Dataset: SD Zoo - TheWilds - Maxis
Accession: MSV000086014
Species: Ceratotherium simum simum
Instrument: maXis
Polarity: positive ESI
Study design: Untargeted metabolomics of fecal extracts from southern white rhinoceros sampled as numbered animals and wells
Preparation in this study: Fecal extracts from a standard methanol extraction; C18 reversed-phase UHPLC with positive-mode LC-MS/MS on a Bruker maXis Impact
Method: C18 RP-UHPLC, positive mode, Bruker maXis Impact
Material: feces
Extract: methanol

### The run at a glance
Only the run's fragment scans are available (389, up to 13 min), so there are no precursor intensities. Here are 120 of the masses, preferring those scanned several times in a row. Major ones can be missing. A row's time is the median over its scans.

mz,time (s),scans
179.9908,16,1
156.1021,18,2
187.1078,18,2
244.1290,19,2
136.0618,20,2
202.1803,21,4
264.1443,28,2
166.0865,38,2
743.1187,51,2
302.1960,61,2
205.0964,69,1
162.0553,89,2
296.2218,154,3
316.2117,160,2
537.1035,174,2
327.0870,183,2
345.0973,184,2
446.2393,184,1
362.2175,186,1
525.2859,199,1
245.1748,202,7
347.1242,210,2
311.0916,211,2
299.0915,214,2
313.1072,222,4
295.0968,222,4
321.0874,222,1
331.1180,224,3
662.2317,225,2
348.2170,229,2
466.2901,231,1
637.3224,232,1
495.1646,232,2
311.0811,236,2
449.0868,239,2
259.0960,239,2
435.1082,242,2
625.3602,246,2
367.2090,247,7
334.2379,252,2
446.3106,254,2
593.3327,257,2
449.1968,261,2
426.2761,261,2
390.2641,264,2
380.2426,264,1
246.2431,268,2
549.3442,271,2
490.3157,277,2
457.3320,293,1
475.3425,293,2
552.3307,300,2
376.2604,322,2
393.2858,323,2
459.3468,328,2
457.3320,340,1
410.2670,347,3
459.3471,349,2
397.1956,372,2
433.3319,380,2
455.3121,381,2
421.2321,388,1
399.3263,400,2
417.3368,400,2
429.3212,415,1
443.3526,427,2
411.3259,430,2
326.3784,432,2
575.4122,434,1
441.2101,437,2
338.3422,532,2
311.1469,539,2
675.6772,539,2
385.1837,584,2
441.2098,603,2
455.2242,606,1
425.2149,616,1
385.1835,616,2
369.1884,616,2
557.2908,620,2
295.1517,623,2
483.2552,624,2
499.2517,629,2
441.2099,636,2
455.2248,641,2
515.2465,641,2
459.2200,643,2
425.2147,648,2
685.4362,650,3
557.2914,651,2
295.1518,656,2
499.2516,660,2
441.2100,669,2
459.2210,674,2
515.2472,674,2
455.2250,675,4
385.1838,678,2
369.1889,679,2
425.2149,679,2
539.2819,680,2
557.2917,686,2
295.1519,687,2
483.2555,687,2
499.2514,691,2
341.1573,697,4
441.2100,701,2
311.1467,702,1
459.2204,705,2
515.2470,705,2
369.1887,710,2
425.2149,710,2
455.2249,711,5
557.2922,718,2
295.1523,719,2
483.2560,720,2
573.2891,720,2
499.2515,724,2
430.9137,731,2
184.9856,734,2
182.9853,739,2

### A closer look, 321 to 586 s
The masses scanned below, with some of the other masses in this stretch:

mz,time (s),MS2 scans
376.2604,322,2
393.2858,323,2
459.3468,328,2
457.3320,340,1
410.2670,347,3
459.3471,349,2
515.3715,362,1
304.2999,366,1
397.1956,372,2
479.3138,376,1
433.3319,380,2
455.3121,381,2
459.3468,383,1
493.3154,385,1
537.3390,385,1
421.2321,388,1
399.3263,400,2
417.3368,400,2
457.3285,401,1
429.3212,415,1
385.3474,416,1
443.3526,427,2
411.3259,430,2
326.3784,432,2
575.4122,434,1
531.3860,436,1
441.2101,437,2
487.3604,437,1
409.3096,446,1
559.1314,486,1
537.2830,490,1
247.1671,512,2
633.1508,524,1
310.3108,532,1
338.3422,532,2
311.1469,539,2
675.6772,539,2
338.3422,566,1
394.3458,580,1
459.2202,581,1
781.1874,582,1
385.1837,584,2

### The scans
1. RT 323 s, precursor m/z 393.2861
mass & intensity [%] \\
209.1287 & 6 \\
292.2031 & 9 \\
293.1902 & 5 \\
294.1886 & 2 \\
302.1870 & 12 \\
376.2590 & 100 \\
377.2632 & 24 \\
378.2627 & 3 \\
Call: [M+NH4]+ of C21H33N3O3; best candidate, uncertain: CC(C)(C)C(=O)Nc1cc(NC(=O)C(C)(C)C)cc(NC(=O)C(C)(C)C)c1. Class: Benzene and substituted derivatives.
Possible structures for C21H33N3O3 [M+NH4]+ (probability): CC(C)(C)C(=O)Nc1cc(NC(=O)C(C)(C)C)cc(NC(=O)C(C)(C)C)c1: 67%; N-[3,5-bis(2-methylbutanoylamino)phenyl]-2-methylbutanamide, CCC(C)C(=O)Nc1cc(NC(=O)C(C)CC)cc(NC(=O)C(C)CC)c1: 5%; none of these: 28%
Assigned peaks: 209.1287: C11H17N2O2+; 292.2031: C16H26N3O2+; 376.2590: C21H34N3O3+ (loss of NH3)

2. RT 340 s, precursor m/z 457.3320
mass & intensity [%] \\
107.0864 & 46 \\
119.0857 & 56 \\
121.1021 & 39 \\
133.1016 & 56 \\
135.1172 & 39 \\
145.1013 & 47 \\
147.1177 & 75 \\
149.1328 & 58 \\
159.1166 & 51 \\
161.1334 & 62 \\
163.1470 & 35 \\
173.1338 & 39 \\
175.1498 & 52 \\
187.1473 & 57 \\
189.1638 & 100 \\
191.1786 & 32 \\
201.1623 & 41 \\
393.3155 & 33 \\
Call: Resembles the [M+H]+ spectrum of Betulonic acid (C=C(C)C1CCC2(C(=O)O)CCC3(C)C(CCC4C5(C)CCC(=O)C(C)(C)C5CCC43C)C12, m/z 455.3520); the precursor differs by +O -CH2. (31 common, 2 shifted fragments) Formula C29H44O4, [M+H]+. The scaffold is a hypothesis.
Assigned peaks: 107.0864: C8H11+; 119.0857: C9H11+; 121.1021: C9H13+; 133.1016: C10H13+; 135.1172: C10H15+; 145.1013: C11H13+; 147.1177: C11H15+; 149.1328: C11H17+; 159.1166: C12H15+; 161.1334: C12H17+; 173.1338: C13H17+; 189.1638: C14H21+; 393.3155: C28H41O+ (loss of CH2O2 + H2O)

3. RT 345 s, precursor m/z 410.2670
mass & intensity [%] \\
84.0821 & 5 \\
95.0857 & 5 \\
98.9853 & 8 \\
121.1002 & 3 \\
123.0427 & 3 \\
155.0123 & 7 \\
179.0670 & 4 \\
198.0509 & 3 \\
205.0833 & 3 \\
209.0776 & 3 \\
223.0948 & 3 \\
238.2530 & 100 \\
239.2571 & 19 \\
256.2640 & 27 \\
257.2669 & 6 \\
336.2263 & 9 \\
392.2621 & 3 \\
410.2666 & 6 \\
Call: Likely formula C19H40NO6P ([M+H]+, ion C19H41NO6P+). This scan alone may not settle the call.
Assigned peaks: 95.0857: C7H11+; 98.9853: H4O4P+; 238.2530: C16H32N+; 256.2640: C16H34NO+; 410.2666: precursor

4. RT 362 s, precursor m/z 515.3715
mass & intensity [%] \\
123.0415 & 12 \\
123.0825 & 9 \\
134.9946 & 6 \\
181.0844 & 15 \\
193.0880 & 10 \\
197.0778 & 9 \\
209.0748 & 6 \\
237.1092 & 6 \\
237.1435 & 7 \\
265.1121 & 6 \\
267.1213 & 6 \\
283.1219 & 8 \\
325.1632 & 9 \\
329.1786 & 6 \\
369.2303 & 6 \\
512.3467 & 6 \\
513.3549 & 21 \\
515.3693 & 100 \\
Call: Tentative composition C30H52NaO5+.

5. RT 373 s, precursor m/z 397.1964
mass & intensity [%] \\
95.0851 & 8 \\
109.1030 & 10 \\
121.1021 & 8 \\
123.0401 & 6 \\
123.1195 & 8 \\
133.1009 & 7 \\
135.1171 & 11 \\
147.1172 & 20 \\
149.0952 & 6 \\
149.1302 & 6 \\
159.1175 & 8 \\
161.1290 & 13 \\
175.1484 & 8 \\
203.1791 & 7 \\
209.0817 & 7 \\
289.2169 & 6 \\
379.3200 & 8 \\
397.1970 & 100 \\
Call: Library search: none. No confident formula. Fragments with one fitting formula: 161.1290 C7H17N2O2+, 159.1175 C12H15+, 147.1172 C11H15+, 135.1171 C10H15+, 133.1009 C10H13+, 121.1021 C9H13+, 95.0851 C7H11+.

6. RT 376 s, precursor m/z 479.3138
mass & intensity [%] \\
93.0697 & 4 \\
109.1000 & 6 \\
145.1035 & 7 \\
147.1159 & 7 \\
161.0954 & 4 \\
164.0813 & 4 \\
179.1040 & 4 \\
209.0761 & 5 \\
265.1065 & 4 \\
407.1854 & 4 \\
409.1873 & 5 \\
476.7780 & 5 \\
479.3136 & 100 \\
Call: Tentative composition C29H44NaO4+.

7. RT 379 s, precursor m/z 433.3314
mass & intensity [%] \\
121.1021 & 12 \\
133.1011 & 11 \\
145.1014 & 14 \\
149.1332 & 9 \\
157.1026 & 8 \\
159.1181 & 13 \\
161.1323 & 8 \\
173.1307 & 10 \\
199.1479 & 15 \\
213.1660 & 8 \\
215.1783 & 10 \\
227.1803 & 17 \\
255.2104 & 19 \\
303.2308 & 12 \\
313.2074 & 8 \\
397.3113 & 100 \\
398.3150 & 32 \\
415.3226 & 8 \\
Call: Likely trihydroxycholestanoic acid, CC(CCCC(C)C1CCC2C3C(O)CC4CC(O)CCC4(C)C3CC(O)C12C)C(=O)O or a close isomer (C27H46O5, [M+H-H2O]+). Class: Steroids and steroid derivatives.
Possible structures (probability): trihydroxycholestanoic acid, CC(CCCC(C)C1CCC2C3C(O)CC4CC(O)CCC4(C)C3CC(O)C12C)C(=O)O as [M+H-H2O]+: 13%; 3beta,7alpha-Dihydroxy-5-cholestenoate, CC(CCCC(C)C1CCC2C3C(O)C=C4CC(O)CCC4(C)C3CCC12C)C(=O)O as [M+H]+: 4%; 3beta,4beta-dihydroxycholest-5-en-26-oate, CC(CCCC(C)C1CCC2C3CC=C4C(O)C(O)CCC4(C)C3CCC12C)C(=O)O as [M+H]+: 4%; none of these: 79%
Assigned peaks: 121.1021: C9H13+; 133.1011: C10H13+; 145.1014: C11H13+; 149.1332: C11H17+; 159.1181: C12H15+; 161.1323: C12H17+; 199.1479: C15H19+; 227.1803: C17H23+; 255.2104: C19H27+; 397.3113: C27H41O2+ (loss of 2 H2O); 415.3226: C27H43O3+ (loss of H2O)

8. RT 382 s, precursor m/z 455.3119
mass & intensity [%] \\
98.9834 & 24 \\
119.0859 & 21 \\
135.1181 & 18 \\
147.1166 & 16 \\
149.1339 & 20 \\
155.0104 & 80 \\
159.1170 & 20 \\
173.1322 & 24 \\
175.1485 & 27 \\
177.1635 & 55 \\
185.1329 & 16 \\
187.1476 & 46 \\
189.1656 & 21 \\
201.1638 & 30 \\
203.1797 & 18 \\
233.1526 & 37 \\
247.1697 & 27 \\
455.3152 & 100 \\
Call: Tentative composition C27H44NaO4+. This ion alone may not settle the call.
Assigned peaks: 119.0859: C9H11+; 135.1181: C10H15+; 147.1166: C11H15+; 149.1339: C11H17+; 159.1170: C12H15+; 173.1322: C13H17+; 175.1485: C13H19+; 177.1635: C13H21+; 185.1329: C14H17+; 201.1638: C15H21+; 203.1797: C15H23+; 233.1526: C13H22NaO2+; 247.1697: C16H23O2+; 455.3152: precursor

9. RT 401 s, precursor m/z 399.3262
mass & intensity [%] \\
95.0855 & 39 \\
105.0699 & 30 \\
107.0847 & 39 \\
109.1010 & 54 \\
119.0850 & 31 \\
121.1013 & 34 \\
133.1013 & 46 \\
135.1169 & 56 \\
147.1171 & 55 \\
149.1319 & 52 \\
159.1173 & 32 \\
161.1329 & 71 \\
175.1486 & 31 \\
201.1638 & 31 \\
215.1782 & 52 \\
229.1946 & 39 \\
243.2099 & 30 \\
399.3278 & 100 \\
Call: Likely formula C27H46O4 ([M+H-2H2O]+, ion C27H43O2+). Class: Steroids and steroid derivatives.
Possible structures (probability): 3beta,7beta-Dihydroxy-5beta-cholestan-26-oic acid, CC(CCCC(C)C1CCC2C3C(O)CC4CC(O)CCC4(C)C3CCC12C)C(=O)O as [M+H-2H2O]+: 21%; 3-hydroxy-5-cholestenoic acid, CC(CCCC(C)C1CCC2C3CC=C4CC(O)CCC4(C)C3CCC12C)C(=O)O as [M+H-H2O]+: 20%; none of these: 59%
Assigned peaks: 95.0855: C7H11+; 105.0699: C8H9+; 109.1010: C8H13+; 119.0850: C9H11+; 121.1013: C9H13+; 133.1013: C10H13+; 135.1169: C10H15+; 147.1171: C11H15+; 149.1319: C11H17+; 159.1173: C12H15+; 161.1329: C12H17+; 175.1486: C13H19+; 201.1638: C15H21+; 229.1946: C17H25+; 399.3278: precursor

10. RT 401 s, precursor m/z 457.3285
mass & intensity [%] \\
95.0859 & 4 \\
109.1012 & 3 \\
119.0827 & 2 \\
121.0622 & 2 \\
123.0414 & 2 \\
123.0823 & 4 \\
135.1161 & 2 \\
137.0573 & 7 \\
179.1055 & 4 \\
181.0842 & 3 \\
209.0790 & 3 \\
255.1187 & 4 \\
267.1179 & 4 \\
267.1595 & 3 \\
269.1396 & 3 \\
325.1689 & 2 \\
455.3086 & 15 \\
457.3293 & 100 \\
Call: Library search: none. No confident formula. Fragments with one fitting formula: 109.1012 C8H13+, 95.0859 C7H11+.

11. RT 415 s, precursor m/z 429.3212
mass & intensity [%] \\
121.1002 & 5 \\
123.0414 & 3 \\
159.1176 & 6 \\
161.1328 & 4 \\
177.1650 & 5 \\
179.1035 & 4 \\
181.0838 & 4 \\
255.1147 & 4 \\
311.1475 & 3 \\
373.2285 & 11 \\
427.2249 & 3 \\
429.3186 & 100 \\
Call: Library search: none. No confident formula. Fragments with one fitting formula: 161.1328 C12H17+, 159.1176 C12H15+.

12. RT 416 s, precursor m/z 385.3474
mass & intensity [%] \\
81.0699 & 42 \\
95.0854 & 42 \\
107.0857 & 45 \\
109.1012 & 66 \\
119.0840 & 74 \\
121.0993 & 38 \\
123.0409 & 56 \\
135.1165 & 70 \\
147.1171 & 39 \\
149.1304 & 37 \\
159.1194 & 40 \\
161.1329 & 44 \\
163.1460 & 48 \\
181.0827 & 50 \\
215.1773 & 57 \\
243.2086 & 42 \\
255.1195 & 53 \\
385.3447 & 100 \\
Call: The ion is C27H45O+.

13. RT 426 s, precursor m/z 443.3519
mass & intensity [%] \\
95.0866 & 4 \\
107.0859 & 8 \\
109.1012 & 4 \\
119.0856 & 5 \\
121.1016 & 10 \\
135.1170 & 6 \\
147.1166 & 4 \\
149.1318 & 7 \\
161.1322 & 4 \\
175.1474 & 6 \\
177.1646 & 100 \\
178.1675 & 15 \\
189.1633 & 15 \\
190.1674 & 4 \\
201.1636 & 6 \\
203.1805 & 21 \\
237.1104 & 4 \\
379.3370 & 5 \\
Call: Likely formula C29H46O3 ([M+H]+, ion C29H47O3+). Class: Prenol lipids.
Assigned peaks: 95.0866: C7H11+; 107.0859: C8H11+; 119.0856: C9H11+; 121.1016: C9H13+; 135.1170: C10H15+; 177.1646: C13H21+; 201.1636: C15H21+; 203.1805: C15H23+; 379.3370: C28H43+ (loss of CH2O2 + H2O)

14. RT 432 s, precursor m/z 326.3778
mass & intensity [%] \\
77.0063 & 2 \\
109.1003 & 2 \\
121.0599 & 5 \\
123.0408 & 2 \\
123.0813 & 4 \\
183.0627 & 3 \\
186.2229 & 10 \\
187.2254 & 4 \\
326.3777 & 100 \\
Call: [M]+ of C22H48N; a weak lead is Didecyl-dimethylammonium, CCCCCCCCCC[N+](C)(C)CCCCCCCCCC or something close to it.

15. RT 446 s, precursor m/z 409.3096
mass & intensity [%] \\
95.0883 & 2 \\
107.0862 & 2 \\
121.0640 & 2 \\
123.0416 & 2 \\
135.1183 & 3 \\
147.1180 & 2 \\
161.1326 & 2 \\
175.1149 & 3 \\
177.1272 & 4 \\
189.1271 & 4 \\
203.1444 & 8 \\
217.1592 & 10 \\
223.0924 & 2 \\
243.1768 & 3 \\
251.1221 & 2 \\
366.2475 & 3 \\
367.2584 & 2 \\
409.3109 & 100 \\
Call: Tentative composition C28H41O2+.
Possible structures for C28H40O2 [M+H]+ (probability): ganodesterone, CC(C)C(C)C=CC(C)C1CCC2C3=CC(=O)C4=CC(=O)CCC4(C)C3CCC21C: 14%; CC1CC(=O)CC2(C)C1CCC1(C)C2CC=C2C3=C(CCC(C)(C)C3=O)CCC21C: 4%; none of these: 82%
Assigned peaks: 107.0862: C8H11+; 147.1180: C11H15+; 161.1326: C12H17+; 177.1272: C12H17O+; 189.1271: C13H17O+; 203.1444: C14H19O+; 217.1592: C15H21O+; 409.3109: precursor

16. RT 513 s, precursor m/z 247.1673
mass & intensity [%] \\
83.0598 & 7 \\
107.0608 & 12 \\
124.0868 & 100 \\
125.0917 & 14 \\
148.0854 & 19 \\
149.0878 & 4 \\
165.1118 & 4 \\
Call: Tentative composition C12H19N6+. The call may need more than this one scan.
Assigned peaks: 83.0598: C4H7N2+; 107.0608: C6H7N2+; 124.0868: C6H10N3+

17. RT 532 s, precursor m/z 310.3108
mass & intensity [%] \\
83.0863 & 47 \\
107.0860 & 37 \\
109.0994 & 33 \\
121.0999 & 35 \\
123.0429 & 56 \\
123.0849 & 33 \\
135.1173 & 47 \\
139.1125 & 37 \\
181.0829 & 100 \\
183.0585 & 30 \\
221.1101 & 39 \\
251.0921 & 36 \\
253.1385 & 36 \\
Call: Tentative composition C20H40NO+. Much of the strong signal is not assigned to this ion.

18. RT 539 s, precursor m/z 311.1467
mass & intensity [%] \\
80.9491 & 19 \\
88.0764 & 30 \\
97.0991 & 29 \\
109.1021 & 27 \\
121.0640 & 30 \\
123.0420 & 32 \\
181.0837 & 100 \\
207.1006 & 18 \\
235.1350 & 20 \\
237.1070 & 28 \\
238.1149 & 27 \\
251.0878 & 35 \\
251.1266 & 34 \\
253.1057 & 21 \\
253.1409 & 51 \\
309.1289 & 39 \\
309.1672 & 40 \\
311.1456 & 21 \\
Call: Tentative composition C14H24NaO6+.

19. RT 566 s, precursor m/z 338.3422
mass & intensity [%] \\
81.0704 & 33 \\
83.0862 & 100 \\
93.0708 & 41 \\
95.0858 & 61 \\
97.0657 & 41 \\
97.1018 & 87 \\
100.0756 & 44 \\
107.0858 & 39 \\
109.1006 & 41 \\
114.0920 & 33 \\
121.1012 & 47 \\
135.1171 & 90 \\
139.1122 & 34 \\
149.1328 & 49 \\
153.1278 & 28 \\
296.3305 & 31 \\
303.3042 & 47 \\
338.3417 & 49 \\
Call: Likely formula C22H43NO ([M+H]+, ion C22H44NO+). Class: Fatty Acyls.
Assigned peaks: 81.0704: C6H9+; 83.0862: C6H11+; 93.0708: C7H9+; 95.0858: C7H11+; 97.0657: C6H9O+; 97.1018: C7H13+; 100.0756: C5H10NO+; 107.0858: C8H11+; 109.1006: C8H13+; 114.0920: C6H12NO+; 121.1012: C9H13+; 135.1171: C10H15+; 139.1122: C9H15O+; 149.1328: C11H17+; 153.1278: C10H17O+; 303.3042: C22H39+ (loss of H2O + NH3); 338.3417: precursor

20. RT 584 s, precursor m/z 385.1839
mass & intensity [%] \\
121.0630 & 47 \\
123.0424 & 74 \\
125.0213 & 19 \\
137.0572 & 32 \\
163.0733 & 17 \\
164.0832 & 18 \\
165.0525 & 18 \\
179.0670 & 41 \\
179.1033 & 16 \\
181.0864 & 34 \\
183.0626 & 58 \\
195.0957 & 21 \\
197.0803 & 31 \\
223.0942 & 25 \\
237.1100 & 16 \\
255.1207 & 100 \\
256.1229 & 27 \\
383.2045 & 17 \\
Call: Tentative composition C17H30NaO8+.
Assigned peaks: 121.0630: C6H10NaO+; 125.0213: C4H6NaO3+; 137.0572: C6H10NaO2+; 163.0733: C8H12NaO2+; 164.0832: C10H12O2+•; 165.0525: C7H10NaO3+; 181.0864: C10H13O3+; 183.0626: C7H12NaO4+; 223.0942: C10H16NaO4+; 237.1100: C11H18NaO4+; 255.1207: C11H20NaO5+

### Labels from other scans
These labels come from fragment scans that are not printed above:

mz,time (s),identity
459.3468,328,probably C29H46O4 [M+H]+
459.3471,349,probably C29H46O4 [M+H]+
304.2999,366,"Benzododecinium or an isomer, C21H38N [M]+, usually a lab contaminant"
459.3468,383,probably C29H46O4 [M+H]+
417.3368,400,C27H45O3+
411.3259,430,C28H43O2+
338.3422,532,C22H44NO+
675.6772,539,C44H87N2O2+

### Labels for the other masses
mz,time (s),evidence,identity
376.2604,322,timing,"probably [M+H]+ of the molecule that gives 393.2858 (C21H33N3O3), usually a lab contaminant"
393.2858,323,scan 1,"tentatively CC(C)(C)C(=O)Nc1cc(NC(=O)C(C)(C)C)cc(NC(=O)C(C)(C)C)c1, C21H33N3O3 [M+NH4]+, usually a lab contaminant"
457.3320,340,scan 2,probably C29H44O4 [M+H]+
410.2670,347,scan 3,probably C19H40NO6P [M+H]+
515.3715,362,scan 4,tentatively C30H52NaO5+
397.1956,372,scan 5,no label
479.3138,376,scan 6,tentatively C29H44NaO4+
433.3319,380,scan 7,"likely trihydroxycholestanoic acid or an isomer, C27H46O5 [M+H-H2O]+"
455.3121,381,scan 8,tentatively C27H44NaO4+
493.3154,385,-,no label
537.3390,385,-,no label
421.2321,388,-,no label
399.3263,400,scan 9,probably C27H46O4 [M+H-2H2O]+
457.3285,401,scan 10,no label
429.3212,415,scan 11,no label
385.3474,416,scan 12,probably C27H45O+
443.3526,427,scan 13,probably C29H46O3 [M+H]+
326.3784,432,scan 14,"tentatively Didecyl-dimethylammonium or an isomer, C22H48N [M]+, usually a lab contaminant"
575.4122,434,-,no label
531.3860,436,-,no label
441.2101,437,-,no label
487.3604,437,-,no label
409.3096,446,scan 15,tentatively C28H41O2+
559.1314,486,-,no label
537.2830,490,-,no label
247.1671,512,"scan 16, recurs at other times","tentatively C12H19N6+ (perhaps background, or a peak's tail)"
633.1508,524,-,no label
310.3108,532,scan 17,tentatively C20H40NO+ (the spectrum may be mixed)
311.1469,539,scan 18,tentatively C14H24NaO6+
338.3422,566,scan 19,probably C22H43NO [M+H]+
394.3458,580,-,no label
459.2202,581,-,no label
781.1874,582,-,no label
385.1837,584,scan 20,tentatively C17H30NaO8+

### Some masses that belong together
- At 323 s, 2 masses probably come from one molecule, tentatively CC(C)(C)C(=O)Nc1cc(NC(=O)C(C)(C)C)cc(NC(=O)C(C)(C)C)c1 (C21H33N3O3), usually a lab contaminant: 393.2858 [M+NH4]+ and 376.2604 [M+H]+.